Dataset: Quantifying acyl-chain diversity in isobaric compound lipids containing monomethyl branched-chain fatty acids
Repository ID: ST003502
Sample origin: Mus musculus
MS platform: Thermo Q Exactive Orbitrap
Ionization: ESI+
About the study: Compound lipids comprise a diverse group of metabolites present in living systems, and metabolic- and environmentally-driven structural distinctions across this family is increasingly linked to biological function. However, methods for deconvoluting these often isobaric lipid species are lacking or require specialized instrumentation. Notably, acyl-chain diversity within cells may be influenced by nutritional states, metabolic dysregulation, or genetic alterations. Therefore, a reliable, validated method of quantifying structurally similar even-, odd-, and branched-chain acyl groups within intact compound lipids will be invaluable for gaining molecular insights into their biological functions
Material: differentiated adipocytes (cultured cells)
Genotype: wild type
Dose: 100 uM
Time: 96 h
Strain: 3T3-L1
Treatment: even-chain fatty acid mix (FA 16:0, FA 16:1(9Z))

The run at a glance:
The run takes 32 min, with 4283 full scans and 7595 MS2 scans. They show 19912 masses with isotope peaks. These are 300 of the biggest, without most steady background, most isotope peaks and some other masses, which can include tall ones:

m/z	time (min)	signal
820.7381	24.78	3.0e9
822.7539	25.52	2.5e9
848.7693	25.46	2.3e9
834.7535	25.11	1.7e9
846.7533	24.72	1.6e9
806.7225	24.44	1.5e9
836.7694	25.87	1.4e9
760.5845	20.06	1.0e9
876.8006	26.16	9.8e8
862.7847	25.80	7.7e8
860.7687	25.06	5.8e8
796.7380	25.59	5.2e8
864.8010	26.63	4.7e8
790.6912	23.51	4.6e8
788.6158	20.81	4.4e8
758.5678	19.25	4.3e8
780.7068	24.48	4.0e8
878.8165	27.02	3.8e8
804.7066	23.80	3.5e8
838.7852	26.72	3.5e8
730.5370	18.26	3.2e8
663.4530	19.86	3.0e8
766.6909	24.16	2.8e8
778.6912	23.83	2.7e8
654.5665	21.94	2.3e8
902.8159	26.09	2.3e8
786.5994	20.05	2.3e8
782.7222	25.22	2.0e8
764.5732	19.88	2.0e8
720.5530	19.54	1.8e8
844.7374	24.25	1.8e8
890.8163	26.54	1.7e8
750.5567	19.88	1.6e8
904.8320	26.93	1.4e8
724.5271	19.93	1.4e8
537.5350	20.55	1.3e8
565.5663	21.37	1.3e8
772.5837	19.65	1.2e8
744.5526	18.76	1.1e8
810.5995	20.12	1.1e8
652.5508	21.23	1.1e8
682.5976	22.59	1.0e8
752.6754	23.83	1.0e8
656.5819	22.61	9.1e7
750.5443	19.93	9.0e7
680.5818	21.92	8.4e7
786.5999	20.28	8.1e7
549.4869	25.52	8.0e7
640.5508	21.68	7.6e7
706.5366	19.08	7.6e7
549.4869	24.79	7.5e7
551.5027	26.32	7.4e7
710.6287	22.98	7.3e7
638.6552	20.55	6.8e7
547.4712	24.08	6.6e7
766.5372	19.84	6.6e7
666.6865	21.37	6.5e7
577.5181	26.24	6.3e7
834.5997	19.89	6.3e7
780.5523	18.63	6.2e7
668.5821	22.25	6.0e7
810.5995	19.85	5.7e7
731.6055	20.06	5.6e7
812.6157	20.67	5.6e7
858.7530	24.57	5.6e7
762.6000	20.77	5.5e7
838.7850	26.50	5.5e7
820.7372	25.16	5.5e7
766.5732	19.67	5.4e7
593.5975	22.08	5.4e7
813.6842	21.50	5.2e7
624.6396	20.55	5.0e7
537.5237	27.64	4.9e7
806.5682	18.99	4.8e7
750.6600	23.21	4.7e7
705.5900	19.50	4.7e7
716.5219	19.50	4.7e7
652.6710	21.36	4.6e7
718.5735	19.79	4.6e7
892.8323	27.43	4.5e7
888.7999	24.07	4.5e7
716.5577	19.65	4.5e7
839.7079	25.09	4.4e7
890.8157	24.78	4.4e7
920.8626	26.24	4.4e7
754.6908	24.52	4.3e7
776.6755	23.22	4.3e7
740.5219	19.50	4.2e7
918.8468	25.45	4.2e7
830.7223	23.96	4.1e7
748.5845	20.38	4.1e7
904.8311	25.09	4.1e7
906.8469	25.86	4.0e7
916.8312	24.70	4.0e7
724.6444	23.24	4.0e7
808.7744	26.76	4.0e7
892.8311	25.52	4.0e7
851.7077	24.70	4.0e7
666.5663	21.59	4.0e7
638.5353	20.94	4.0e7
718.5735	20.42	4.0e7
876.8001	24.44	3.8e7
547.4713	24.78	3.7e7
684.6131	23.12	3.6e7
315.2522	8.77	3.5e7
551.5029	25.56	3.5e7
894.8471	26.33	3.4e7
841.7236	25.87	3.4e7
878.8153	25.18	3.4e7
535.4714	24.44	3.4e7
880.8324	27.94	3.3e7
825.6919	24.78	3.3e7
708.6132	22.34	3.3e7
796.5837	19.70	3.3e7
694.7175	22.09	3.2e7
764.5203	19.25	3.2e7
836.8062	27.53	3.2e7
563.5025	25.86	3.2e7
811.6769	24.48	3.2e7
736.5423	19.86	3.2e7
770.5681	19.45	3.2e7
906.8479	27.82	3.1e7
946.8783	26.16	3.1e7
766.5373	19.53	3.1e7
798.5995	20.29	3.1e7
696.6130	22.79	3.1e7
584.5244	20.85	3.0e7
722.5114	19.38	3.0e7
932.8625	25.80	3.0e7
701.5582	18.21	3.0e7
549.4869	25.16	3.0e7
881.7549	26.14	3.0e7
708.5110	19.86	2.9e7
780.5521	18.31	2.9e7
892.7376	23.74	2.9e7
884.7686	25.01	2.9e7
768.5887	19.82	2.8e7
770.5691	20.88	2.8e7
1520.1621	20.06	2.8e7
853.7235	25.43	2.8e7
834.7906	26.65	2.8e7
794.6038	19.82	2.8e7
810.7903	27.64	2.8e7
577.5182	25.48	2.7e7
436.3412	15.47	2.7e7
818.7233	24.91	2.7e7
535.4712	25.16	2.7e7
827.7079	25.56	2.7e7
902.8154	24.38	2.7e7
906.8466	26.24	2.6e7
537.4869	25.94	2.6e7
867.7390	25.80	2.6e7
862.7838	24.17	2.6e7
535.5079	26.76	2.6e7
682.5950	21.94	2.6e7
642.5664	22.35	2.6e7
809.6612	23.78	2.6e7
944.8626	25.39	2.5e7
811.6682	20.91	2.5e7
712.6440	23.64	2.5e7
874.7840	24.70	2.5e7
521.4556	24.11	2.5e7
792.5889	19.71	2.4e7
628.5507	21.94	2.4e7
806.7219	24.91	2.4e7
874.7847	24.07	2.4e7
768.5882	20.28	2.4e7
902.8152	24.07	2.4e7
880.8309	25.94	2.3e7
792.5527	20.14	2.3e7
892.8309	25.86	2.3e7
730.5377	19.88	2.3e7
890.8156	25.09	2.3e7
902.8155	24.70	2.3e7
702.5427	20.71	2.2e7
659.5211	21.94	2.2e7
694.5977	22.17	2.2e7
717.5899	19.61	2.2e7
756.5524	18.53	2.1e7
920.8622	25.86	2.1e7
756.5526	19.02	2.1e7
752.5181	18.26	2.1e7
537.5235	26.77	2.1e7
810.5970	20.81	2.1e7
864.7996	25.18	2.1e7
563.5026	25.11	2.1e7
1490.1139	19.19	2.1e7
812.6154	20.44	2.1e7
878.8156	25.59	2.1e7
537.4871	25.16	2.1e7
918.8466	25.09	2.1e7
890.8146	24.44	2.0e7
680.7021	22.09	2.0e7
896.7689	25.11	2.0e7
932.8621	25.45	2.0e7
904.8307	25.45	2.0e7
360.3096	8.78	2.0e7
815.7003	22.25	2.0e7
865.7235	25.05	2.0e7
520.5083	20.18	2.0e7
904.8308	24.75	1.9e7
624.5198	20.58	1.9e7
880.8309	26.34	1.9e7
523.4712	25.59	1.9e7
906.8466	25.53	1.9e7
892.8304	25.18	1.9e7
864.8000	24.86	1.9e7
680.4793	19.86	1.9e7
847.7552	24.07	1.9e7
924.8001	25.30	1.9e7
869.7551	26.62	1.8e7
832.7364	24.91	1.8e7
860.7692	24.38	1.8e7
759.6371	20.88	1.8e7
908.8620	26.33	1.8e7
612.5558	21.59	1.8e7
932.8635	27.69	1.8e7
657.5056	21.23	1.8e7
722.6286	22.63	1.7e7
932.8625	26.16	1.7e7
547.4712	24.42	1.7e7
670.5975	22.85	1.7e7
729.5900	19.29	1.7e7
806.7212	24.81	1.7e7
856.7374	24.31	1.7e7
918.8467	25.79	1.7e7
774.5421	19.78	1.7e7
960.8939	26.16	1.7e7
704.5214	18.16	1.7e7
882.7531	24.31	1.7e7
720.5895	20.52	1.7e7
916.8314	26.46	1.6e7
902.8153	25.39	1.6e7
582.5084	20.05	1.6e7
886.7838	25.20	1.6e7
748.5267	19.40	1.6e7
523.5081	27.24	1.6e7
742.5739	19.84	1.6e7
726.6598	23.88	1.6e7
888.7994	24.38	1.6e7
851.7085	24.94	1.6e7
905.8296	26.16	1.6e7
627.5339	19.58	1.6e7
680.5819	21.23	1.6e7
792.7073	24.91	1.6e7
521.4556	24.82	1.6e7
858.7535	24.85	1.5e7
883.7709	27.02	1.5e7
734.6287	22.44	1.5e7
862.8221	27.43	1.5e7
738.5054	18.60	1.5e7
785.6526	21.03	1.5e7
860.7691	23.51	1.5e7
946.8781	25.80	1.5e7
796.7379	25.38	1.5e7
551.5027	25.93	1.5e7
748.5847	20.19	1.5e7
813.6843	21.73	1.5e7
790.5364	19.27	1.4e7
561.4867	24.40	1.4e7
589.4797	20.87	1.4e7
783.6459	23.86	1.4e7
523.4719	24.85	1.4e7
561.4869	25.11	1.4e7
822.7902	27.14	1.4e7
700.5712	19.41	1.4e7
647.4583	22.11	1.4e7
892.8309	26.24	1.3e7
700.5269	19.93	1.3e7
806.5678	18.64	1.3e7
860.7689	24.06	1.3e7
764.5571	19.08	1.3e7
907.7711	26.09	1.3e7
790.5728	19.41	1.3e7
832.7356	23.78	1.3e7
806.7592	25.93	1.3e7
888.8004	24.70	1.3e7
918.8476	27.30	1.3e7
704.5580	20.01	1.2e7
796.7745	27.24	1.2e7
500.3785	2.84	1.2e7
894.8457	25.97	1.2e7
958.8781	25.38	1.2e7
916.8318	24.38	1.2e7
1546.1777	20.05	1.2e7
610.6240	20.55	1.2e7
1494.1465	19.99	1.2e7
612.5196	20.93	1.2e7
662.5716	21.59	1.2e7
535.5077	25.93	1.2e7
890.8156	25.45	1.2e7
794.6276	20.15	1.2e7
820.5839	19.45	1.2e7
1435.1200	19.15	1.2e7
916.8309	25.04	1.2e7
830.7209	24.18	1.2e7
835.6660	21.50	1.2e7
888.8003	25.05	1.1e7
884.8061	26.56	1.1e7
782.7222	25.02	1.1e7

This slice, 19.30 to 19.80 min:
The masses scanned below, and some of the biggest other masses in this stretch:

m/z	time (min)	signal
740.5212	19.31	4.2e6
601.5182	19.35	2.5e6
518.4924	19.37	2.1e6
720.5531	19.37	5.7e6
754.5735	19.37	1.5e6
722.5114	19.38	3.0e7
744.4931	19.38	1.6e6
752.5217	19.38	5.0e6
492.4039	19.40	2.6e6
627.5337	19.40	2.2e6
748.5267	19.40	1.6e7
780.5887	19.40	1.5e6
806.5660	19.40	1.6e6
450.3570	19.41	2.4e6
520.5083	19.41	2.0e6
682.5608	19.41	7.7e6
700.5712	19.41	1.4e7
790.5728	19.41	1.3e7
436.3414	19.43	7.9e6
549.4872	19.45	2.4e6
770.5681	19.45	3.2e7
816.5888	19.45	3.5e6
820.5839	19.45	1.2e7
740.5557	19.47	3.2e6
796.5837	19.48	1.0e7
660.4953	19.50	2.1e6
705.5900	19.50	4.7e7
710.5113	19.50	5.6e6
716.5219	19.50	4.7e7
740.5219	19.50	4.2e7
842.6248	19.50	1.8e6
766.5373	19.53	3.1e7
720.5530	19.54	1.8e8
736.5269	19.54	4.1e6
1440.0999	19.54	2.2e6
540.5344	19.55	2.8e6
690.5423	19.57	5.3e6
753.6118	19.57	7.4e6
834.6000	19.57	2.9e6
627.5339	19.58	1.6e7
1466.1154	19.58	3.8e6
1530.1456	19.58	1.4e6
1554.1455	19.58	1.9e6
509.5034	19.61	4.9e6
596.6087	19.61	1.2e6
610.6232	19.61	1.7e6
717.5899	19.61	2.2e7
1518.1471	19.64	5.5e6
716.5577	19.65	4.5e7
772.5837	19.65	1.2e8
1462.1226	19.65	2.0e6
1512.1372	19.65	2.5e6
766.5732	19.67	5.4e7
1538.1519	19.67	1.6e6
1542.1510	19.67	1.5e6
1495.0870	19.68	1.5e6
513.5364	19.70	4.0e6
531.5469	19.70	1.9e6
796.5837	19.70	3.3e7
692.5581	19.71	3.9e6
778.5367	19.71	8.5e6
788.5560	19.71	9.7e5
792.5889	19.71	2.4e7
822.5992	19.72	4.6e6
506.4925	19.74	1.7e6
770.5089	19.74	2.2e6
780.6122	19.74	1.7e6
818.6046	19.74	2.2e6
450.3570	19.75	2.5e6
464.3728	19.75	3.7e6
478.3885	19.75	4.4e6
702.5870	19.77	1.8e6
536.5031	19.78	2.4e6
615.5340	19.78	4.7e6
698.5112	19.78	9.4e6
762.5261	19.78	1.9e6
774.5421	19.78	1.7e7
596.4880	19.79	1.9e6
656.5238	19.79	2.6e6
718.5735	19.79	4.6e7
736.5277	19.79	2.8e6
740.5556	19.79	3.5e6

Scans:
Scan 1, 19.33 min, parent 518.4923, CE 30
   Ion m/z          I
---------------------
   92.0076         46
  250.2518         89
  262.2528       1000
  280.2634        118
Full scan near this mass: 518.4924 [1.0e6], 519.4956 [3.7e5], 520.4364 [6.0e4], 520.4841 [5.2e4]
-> Composition C34H64NO2+; not identified further. Estimated probability 1.00.
Annotated peaks: 280.2634 = C18H34NO+ | 262.2528 = C18H32N+ | 250.2518 = C17H32N+

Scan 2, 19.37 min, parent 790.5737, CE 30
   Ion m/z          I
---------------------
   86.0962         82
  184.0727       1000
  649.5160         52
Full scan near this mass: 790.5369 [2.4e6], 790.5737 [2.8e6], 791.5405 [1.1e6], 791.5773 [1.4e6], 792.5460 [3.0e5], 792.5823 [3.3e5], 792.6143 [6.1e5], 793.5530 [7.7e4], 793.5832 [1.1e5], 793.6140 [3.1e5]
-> [M+H]+ of PC O-38:7, C46H80NO7P (rule-based lipid annotation).
Annotated peaks: 184.0727 = C5H15NO4P+ | 86.0962 = C5H12N+

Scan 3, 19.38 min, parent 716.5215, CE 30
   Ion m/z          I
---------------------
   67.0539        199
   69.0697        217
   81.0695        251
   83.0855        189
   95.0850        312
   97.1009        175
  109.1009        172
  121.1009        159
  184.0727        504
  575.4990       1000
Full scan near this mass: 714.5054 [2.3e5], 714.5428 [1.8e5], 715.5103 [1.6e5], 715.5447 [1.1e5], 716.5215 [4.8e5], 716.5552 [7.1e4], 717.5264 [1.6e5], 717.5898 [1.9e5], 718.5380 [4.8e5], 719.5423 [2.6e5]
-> Composition C39H75NO8P+; not identified further. Estimated probability 1.00.
Annotated peaks: 184.0727 = C5H15NO4P+ | 121.1009 = C9H13+ | 109.1009 = C8H13+ | 97.1009 = C7H13+ | 95.0850 = C7H11+ | 83.0855 = C6H11+ | 81.0695 = C6H9+ | 69.0697 = C5H9+ | 67.0539 = C5H7+

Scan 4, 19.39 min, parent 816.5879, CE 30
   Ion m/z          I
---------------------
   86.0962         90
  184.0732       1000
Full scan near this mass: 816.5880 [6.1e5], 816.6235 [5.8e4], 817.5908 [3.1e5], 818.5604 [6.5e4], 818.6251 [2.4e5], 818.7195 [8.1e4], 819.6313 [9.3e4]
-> Ion formula probably C46H84NNaO7P+. Estimated probability 0.57.
Annotated peaks: 86.0962 = C5H12N+

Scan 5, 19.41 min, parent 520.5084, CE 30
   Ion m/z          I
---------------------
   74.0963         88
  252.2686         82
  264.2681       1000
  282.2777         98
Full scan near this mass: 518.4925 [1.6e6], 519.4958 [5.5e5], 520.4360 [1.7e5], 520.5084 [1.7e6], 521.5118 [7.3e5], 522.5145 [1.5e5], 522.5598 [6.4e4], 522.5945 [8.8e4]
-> Fragments are those of a ceramide. Mass fits Cer 18:1;O2/16:0, C34H67NO3, as [M+H-H2O]+.
Annotated peaks: 282.2777 = C18H36NO+ | 264.2681 = C18H34N+ | 252.2686 = C17H34N+ | 74.0963 = C4H12N+

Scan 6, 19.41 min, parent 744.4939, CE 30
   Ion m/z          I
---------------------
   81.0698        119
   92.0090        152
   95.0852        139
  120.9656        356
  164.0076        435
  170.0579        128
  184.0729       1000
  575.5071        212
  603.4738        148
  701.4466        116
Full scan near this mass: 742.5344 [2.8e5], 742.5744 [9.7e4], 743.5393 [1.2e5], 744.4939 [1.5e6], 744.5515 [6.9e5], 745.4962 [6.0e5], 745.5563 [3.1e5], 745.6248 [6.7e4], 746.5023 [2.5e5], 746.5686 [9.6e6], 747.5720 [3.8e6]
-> Composition C41H72NNaO7P+; not identified further. This ion alone may not settle the call. Estimated probability 0.96.
Annotated peaks: 164.0076 = C2H8NNaO4P+ | 95.0852 = C7H11+ | 81.0698 = C6H9+

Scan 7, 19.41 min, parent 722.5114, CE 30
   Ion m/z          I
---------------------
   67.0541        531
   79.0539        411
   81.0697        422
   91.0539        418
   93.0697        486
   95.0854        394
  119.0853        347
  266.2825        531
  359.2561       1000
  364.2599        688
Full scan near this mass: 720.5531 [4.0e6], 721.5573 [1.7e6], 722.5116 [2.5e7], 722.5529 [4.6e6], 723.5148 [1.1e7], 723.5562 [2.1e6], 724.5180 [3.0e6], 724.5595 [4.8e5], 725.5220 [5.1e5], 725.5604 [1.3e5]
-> Tentative: PE O-36:6 (C41H72NO7P, [M+H]+).
Annotated peaks: 364.2599 = C18H39NO4P+ | 359.2561 = C23H35O3+ | 266.2825 = C18H36N+ | 119.0853 = C9H11+ | 95.0854 = C7H11+ | 93.0697 = C7H9+ | 91.0539 = C7H7+

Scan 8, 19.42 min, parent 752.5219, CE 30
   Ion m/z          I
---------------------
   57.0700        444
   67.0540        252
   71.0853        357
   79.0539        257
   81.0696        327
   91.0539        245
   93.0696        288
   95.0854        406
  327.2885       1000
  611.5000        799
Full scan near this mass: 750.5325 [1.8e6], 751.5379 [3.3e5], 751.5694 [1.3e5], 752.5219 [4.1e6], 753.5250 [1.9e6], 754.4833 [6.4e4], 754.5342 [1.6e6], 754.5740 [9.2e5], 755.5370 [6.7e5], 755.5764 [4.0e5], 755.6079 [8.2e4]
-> Ion formula probably C42H75NO8P+. Estimated probability 0.89.
Annotated peaks: 327.2885 = C20H39O3+ | 95.0854 = C7H11+ | 93.0696 = C7H9+ | 91.0539 = C7H7+ | 81.0696 = C6H9+ | 79.0539 = C6H7+ | 71.0853 = C5H11+ | 67.0540 = C5H7+ | 57.0700 = C4H9+

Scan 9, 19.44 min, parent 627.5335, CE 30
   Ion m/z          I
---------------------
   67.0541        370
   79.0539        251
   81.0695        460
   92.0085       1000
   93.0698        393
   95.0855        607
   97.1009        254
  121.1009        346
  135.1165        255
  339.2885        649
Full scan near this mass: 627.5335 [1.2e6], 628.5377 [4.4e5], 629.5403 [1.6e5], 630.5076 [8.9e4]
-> Ion formula probably C41H71O4+. This scan alone may not settle the call. Estimated probability 0.85.
Annotated peaks: 339.2885 = C21H39O3+ | 135.1165 = C10H15+ | 121.1009 = C9H13+ | 97.1009 = C7H13+ | 95.0855 = C7H11+ | 93.0698 = C7H9+ | 81.0695 = C6H9+ | 79.0539 = C6H7+ | 67.0541 = C5H7+

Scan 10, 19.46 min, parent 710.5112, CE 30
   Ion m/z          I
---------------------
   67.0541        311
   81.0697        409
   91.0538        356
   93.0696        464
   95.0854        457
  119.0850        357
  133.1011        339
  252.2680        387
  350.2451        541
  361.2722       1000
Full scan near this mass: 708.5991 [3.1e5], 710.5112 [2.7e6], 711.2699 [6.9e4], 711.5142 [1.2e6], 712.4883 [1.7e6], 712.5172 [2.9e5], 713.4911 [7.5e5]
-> Composition C40H73NO7P+; not identified further. Estimated probability 0.99. Class: Glycerophospholipids.
Annotated peaks: 361.2722 = C23H37O3+ | 350.2451 = C17H37NO4P+ | 252.2680 = C17H34N+ | 133.1011 = C10H13+ | 119.0850 = C9H11+ | 95.0854 = C7H11+ | 93.0696 = C7H9+ | 91.0538 = C7H7+ | 81.0697 = C6H9+ | 67.0541 = C5H7+

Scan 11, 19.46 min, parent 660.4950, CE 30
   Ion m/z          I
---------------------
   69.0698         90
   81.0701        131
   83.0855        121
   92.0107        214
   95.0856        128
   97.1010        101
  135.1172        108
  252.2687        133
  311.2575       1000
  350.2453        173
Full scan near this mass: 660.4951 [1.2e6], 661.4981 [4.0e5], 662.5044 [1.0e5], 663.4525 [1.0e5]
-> Composition C36H71NO7P+; not identified further. Estimated probability 1.00. Class: Glycerophospholipids.
Annotated peaks: 350.2453 = C17H37NO4P+ | 311.2575 = C19H35O3+ | 252.2687 = C17H34N+ | 135.1172 = C10H15+ | 97.1010 = C7H13+ | 95.0856 = C7H11+ | 83.0855 = C6H11+ | 81.0701 = C6H9+ | 69.0698 = C5H9+

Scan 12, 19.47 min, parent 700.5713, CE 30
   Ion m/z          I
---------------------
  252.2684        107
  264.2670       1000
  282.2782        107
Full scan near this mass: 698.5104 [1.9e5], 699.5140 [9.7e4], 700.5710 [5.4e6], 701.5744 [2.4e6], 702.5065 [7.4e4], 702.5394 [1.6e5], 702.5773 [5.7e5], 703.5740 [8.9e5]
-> hexosylceramide; HexCer 18:1;O2/16:0; C40H77NO8; [M+H]+.
Annotated peaks: 282.2782 = C18H36NO+ | 264.2670 = C18H34N+ | 252.2684 = C17H34N+

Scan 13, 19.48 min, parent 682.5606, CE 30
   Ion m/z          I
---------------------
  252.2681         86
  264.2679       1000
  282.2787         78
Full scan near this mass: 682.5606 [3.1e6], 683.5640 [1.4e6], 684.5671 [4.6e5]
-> Probably HexCer 34:1;O2, C40H77NO8, as [M+H-H2O]+. Estimated probability 0.81.
Annotated peaks: 282.2787 = C18H36NO+ | 264.2679 = C18H34N+ | 252.2681 = C17H34N+

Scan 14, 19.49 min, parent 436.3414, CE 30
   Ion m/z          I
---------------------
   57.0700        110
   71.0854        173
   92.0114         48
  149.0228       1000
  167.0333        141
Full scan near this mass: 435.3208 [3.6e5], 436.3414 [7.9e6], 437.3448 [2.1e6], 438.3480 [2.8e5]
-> C26H46NO4+; most likely C26H42O4 as [M+NH4]+. No structure assigned. Estimated probability 0.93. Class: Benzene and substituted derivatives.
Ranked candidates for C26H42O4 [M+NH4]+: 0.11 Dinonyl phthalate, CCCCCCCCCOC(=O)c1ccccc1C(=O)OCCCCCCCCC | 0.05 Octyl decyl phthalate, CCCCCCCCCCOC(=O)c1ccccc1C(=O)OCCCCCCCC | 0.04 1-O-heptyl 2-O-undecyl benzene-1,2-dicarboxylate, CCCCCCCCCCCOC(=O)c1ccccc1C(=O)OCCCCCCC | 0.03 bis(2-ethylheptyl) benzene-1,2-dicarboxylate, CCCCCC(CC)COC(=O)c1ccccc1C(=O)OCC(CC)CCCCC | 0.77 not listed
Annotated peaks: 167.0333 = C8H7O4+ | 149.0228 = C8H5O3+ | 71.0854 = C5H11+ | 57.0700 = C4H9+

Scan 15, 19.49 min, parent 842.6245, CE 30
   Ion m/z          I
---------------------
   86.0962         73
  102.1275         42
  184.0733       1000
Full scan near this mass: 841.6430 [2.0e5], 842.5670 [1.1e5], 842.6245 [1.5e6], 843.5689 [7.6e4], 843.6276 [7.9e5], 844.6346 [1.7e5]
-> Ion formula probably C47H89NO9P+.
Annotated peaks: 184.0733 = C5H15NO4P+ | 102.1275 = C6H16N+ | 86.0962 = C5H12N+

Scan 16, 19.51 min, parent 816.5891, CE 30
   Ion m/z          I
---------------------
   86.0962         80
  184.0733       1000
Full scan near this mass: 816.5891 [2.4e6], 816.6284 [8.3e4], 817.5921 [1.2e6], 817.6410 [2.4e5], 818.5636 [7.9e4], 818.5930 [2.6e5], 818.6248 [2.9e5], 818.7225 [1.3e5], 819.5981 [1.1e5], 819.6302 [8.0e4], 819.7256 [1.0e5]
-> Ion formula probably C46H84NNaO7P+. Estimated probability 0.57.
Annotated peaks: 86.0962 = C5H12N+

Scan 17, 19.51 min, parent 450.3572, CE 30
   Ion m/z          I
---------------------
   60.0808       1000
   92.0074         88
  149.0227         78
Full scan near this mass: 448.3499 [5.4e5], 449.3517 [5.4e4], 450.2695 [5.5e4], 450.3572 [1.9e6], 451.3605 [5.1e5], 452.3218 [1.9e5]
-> Ion formula probably C27H48NO4+. This scan alone may not settle the call. Estimated probability 0.87.
Annotated peaks: 149.0227 = C8H5O3+ | 60.0808 = C3H10N+

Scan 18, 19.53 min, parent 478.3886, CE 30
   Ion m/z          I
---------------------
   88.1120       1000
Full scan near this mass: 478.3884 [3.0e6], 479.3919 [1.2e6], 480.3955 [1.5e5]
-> Ion formula probably C29H52NO4+. Estimated probability 0.84. Class: Steroids and steroid derivatives.
Annotated peaks: 88.1120 = C5H14N+

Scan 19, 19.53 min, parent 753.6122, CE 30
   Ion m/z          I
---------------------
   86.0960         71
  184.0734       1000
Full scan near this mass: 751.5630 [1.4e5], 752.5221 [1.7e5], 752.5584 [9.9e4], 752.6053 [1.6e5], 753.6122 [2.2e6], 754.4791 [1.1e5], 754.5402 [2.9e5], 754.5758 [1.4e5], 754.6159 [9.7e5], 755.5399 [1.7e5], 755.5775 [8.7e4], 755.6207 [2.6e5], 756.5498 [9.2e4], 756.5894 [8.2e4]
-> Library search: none. Ranked ion formulas (unconfirmed): C40H86N2O8P+ 0.11. Small ions: 86.0960 C5H12N+.

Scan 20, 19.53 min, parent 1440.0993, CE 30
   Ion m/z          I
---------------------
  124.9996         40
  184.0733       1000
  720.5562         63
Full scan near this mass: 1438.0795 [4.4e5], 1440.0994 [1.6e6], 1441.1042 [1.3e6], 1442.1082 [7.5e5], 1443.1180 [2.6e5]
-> Probably PC 31:0, C39H78NO8P, as [2M+H]+. This ion alone may not settle the call. Estimated probability 0.81.
Annotated peaks: 184.0733 = C5H15NO4P+ | 124.9996 = C2H6O4P+

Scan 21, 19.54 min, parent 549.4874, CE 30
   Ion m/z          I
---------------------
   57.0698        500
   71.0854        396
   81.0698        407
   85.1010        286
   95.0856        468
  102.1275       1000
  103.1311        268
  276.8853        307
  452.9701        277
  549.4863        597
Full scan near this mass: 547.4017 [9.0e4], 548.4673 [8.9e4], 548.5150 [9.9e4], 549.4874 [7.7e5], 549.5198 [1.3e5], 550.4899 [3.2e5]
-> Composition C35H65O4+; not identified further. This scan alone may not settle the call.

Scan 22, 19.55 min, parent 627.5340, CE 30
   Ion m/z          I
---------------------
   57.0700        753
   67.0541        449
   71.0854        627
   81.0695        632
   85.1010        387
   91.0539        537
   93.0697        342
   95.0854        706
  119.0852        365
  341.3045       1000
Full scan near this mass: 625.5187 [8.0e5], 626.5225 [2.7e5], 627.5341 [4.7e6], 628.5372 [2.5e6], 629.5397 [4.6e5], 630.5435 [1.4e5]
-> Ion formula probably C41H71O4+. Estimated probability 0.51.
Annotated peaks: 341.3045 = C21H41O3+ | 119.0852 = C9H11+ | 95.0854 = C7H11+ | 93.0697 = C7H9+ | 91.0539 = C7H7+ | 85.1010 = C6H13+ | 81.0695 = C6H9+ | 71.0854 = C5H11+ | 67.0541 = C5H7+ | 57.0700 = C4H9+

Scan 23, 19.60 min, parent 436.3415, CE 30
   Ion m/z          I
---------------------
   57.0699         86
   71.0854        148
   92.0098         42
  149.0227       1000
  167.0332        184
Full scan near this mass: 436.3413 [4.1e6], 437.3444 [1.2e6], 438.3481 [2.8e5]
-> C26H46NO4+; most likely C26H42O4 as [M+NH4]+. No structure assigned. Estimated probability 0.93. Class: Benzene and substituted derivatives.
Ranked candidates for C26H42O4 [M+NH4]+: 0.11 Dinonyl phthalate, CCCCCCCCCOC(=O)c1ccccc1C(=O)OCCCCCCCCC | 0.05 Octyl decyl phthalate, CCCCCCCCCCOC(=O)c1ccccc1C(=O)OCCCCCCCC | 0.04 1-O-heptyl 2-O-undecyl benzene-1,2-dicarboxylate, CCCCCCCCCCCOC(=O)c1ccccc1C(=O)OCCCCCCC | 0.03 bis(2-ethylheptyl) benzene-1,2-dicarboxylate, CCCCCC(CC)COC(=O)c1ccccc1C(=O)OCC(CC)CCCCC | 0.77 not listed
Annotated peaks: 167.0332 = C8H7O4+ | 149.0227 = C8H5O3+ | 71.0854 = C5H11+ | 57.0699 = C4H9+

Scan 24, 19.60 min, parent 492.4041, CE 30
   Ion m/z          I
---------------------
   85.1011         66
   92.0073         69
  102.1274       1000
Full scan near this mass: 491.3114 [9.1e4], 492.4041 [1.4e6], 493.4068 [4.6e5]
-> Ion formula probably C30H54NO4+. Estimated probability 0.81.
Annotated peaks: 85.1011 = C6H13+

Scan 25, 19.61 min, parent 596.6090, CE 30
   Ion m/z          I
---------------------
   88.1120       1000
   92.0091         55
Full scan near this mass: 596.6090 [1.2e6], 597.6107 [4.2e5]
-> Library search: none. Ranked ion formulas (unconfirmed): C37H78N3O2+ 0.08. Small ions: 88.1120 C5H14N+.

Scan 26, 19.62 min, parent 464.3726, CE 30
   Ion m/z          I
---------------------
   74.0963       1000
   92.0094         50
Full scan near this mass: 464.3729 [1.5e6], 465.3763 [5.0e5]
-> Ion formula probably C28H50NO4+. Estimated probability 0.78.
Annotated peaks: 74.0963 = C4H12N+

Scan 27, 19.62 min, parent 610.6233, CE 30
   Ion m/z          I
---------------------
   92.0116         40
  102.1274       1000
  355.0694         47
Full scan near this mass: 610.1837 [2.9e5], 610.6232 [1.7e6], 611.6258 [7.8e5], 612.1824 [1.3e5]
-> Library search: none. Ranked ion formulas (unconfirmed): C38H80N3O2+ 0.70. The first would be C38H79N3O2 as [M+H]+. Small ions: 102.1274 C6H16N+.

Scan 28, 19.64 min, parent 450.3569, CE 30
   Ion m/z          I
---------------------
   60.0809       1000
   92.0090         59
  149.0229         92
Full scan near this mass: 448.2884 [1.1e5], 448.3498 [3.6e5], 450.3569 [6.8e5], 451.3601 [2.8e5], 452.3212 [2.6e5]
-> Composition C27H48NO4+; not identified further. This scan alone may not settle the call. Estimated probability 0.95.
Annotated peaks: 149.0229 = C8H5O3+ | 60.0809 = C3H10N+

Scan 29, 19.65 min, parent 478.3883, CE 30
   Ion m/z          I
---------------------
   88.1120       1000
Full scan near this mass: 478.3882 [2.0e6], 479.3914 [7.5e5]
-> Ion formula probably C29H52NO4+. Estimated probability 0.83. Class: Steroids and steroid derivatives.
Annotated peaks: 88.1120 = C5H14N+

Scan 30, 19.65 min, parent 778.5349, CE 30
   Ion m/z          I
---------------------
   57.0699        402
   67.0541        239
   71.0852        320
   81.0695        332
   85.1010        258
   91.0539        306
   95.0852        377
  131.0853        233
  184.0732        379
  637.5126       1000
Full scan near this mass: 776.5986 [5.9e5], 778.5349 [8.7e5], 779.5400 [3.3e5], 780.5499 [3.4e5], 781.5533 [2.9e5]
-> Composition C44H77NO8P+; not identified further. Estimated probability 0.99. Class: Glycerophospholipids.
Annotated peaks: 184.0732 = C5H15NO4P+ | 131.0853 = C10H11+ | 95.0852 = C7H11+ | 91.0539 = C7H7+ | 85.1010 = C6H13+ | 81.0695 = C6H9+ | 71.0852 = C5H11+ | 67.0541 = C5H7+ | 57.0699 = C4H9+

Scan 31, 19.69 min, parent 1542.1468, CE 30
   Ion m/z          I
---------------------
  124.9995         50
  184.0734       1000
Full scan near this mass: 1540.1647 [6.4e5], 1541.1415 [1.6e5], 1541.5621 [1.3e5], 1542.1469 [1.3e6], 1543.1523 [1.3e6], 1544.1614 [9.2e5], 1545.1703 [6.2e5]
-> A weak lead: PC 34:1, C42H82NO8P, [2M+Na]+. This ion alone may not settle the call. Estimated probability 0.68.

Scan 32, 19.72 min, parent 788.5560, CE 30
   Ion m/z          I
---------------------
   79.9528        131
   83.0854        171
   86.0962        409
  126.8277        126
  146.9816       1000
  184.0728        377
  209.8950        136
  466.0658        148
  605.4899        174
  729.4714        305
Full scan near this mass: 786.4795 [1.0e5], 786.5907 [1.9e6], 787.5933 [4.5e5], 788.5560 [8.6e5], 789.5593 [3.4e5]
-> C44H80NNaO7P+; most likely C44H80NO7P as [M+Na]+. No structure assigned. This scan alone may not settle the call. Estimated probability 0.86.
Annotated peaks: 146.9816 = C2H5NaO4P+ | 86.0962 = C5H12N+ | 83.0854 = C6H11+

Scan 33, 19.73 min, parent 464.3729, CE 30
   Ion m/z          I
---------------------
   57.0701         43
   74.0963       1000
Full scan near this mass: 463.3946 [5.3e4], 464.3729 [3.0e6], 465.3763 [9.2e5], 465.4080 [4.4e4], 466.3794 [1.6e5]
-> Ion formula probably C28H50NO4+. Estimated probability 0.78.
Annotated peaks: 74.0963 = C4H12N+ | 57.0701 = C4H9+

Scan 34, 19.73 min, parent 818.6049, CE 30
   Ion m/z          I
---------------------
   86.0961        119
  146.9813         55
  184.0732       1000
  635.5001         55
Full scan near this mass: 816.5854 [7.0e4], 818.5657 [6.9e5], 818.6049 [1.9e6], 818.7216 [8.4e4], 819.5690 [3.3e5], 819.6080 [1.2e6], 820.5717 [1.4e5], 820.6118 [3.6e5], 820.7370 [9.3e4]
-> C48H85NO7P+; most likely C48H84NO7P as [M+H]+. No structure assigned. Estimated probability 0.88.
Annotated peaks: 184.0732 = C5H15NO4P+ | 86.0961 = C5H12N+

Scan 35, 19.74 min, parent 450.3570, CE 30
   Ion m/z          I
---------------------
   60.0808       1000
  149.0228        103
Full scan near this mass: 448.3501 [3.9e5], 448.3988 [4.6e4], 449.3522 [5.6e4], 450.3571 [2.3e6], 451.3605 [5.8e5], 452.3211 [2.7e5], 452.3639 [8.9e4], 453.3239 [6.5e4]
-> Composition C27H48NO4+; not identified further. This scan alone may not settle the call. Estimated probability 0.95.
Annotated peaks: 149.0228 = C8H5O3+ | 60.0808 = C3H10N+

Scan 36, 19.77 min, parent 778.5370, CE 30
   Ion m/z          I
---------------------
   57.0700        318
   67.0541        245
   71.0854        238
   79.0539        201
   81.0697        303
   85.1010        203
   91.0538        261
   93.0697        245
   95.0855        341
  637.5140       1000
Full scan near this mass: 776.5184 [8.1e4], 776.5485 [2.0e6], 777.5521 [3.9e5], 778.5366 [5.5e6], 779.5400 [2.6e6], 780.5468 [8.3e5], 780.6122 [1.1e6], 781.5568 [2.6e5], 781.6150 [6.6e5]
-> Composition C44H77NO8P+; not identified further. Estimated probability 1.00.
Annotated peaks: 95.0855 = C7H11+ | 93.0697 = C7H9+ | 91.0538 = C7H7+ | 85.1010 = C6H13+ | 81.0697 = C6H9+ | 79.0539 = C6H7+ | 71.0854 = C5H11+ | 67.0541 = C5H7+ | 57.0700 = C4H9+

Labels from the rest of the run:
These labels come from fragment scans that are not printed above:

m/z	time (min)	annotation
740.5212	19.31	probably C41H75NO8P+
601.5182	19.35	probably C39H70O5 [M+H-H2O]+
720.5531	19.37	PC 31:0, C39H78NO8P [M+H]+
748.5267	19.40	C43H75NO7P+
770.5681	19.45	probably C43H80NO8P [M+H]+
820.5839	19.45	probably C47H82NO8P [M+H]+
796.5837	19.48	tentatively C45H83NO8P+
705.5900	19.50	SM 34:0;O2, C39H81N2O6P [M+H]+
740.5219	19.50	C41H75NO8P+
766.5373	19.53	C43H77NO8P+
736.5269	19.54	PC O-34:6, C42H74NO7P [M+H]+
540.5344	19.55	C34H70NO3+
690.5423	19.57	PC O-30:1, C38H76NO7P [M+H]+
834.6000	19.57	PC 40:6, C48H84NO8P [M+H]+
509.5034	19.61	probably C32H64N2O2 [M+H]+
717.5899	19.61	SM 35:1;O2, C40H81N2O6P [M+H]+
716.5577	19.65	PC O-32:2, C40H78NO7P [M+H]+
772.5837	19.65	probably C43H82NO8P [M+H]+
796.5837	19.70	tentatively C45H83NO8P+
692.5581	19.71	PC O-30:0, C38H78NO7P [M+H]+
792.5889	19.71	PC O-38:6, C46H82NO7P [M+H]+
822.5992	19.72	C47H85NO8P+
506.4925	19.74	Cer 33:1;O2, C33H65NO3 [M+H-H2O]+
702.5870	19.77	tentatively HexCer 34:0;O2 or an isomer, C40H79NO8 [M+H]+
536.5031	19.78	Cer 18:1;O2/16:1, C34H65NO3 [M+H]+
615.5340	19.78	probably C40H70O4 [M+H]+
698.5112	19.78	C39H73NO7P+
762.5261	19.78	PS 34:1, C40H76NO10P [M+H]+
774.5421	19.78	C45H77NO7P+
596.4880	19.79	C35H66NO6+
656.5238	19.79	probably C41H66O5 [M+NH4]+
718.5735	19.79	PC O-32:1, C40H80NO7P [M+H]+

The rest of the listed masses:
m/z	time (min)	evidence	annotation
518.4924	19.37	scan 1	C34H64NO2+
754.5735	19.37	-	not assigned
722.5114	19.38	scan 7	tentatively PE O-36:6 or an isomer, C41H72NO7P [M+H]+
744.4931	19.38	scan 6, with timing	probably [M+Na]+ of the molecule that gives 722.5114 (tentatively PE O-36:6 or an isomer)
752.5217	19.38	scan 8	tentatively C42H75NO8P+
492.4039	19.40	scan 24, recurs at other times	tentatively C30H54NO4+ (perhaps background, or a peak's tail)
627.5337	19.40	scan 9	tentatively C41H71O4+
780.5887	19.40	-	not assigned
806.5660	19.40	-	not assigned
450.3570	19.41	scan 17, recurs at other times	tentatively C27H48NO4+ (perhaps background, or a peak's tail)
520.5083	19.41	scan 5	Cer 18:1;O2/16:0, C34H67NO3 [M+H-H2O]+
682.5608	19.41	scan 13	likely HexCer 34:1;O2, C40H77NO8 [M+H-H2O]+
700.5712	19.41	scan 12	HexCer 18:1;O2/16:0, C40H77NO8 [M+H]+
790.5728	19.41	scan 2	PC O-38:7, C46H80NO7P [M+H]+
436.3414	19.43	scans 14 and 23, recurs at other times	probably C26H42O4 [M+NH4]+ (perhaps background, or a peak's tail)
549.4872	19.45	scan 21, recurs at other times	probably C35H65O4+ (perhaps background, or a peak's tail)
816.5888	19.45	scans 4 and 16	tentatively C46H84NNaO7P+
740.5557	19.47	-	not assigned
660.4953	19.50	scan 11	C36H71NO7P+
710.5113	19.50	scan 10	C40H73NO7P+
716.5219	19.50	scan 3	C39H75NO8P+
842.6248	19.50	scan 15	tentatively C47H89NO9P+
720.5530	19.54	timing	probably [M+H]+ of the molecule that gives 1440.0999 (likely PC 31:0)
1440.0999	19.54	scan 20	likely PC 31:0, C39H78NO8P [2M+H]+
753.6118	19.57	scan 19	not assigned
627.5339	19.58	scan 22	tentatively C41H71O4+
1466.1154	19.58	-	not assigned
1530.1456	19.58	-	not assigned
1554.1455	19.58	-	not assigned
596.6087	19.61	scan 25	not assigned
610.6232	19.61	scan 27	not assigned
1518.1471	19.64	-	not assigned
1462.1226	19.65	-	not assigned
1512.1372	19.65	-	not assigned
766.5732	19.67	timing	probably [M+H]+ of the molecule that gives 788.5560 (C44H80NO7P)
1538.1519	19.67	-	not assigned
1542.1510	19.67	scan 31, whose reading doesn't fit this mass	not assigned
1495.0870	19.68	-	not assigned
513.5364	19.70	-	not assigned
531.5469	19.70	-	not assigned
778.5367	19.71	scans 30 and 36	C44H77NO8P+
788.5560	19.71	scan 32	probably C44H80NO7P [M+Na]+
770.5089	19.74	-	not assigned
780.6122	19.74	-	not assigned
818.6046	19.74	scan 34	probably C48H84NO7P [M+H]+
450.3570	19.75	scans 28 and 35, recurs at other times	probably C27H48NO4+ (perhaps background, or a peak's tail)
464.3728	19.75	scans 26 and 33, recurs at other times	tentatively C28H50NO4+ (perhaps background, or a peak's tail)
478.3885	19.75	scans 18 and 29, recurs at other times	tentatively C29H52NO4+ (perhaps background, or a peak's tail)
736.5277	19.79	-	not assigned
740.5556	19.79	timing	probably [M+Na]+ of the molecule that gives 718.5735 (PC O-32:1)

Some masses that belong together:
- At 19.38 min, 2 masses probably come from one molecule, tentatively PE O-36:6 or an isomer (C41H72NO7P): 722.5114 [M+H]+ and 744.4931 [M+Na]+.
- At 19.54 min, 2 masses probably come from one molecule, likely PC 31:0 (C39H78NO8P): 1440.0999 [2M+H]+ and 720.5530 [M+H]+.
- At 19.71 min, 2 masses probably come from one molecule, C44H80NO7P: 788.5560 [M+Na]+ and 766.5732 [M+H]+.
- At 19.79 min, 2 masses probably come from one molecule, PC O-32:1 (C40H80NO7P): 718.5735 [M+H]+ and 740.5556 [M+Na]+.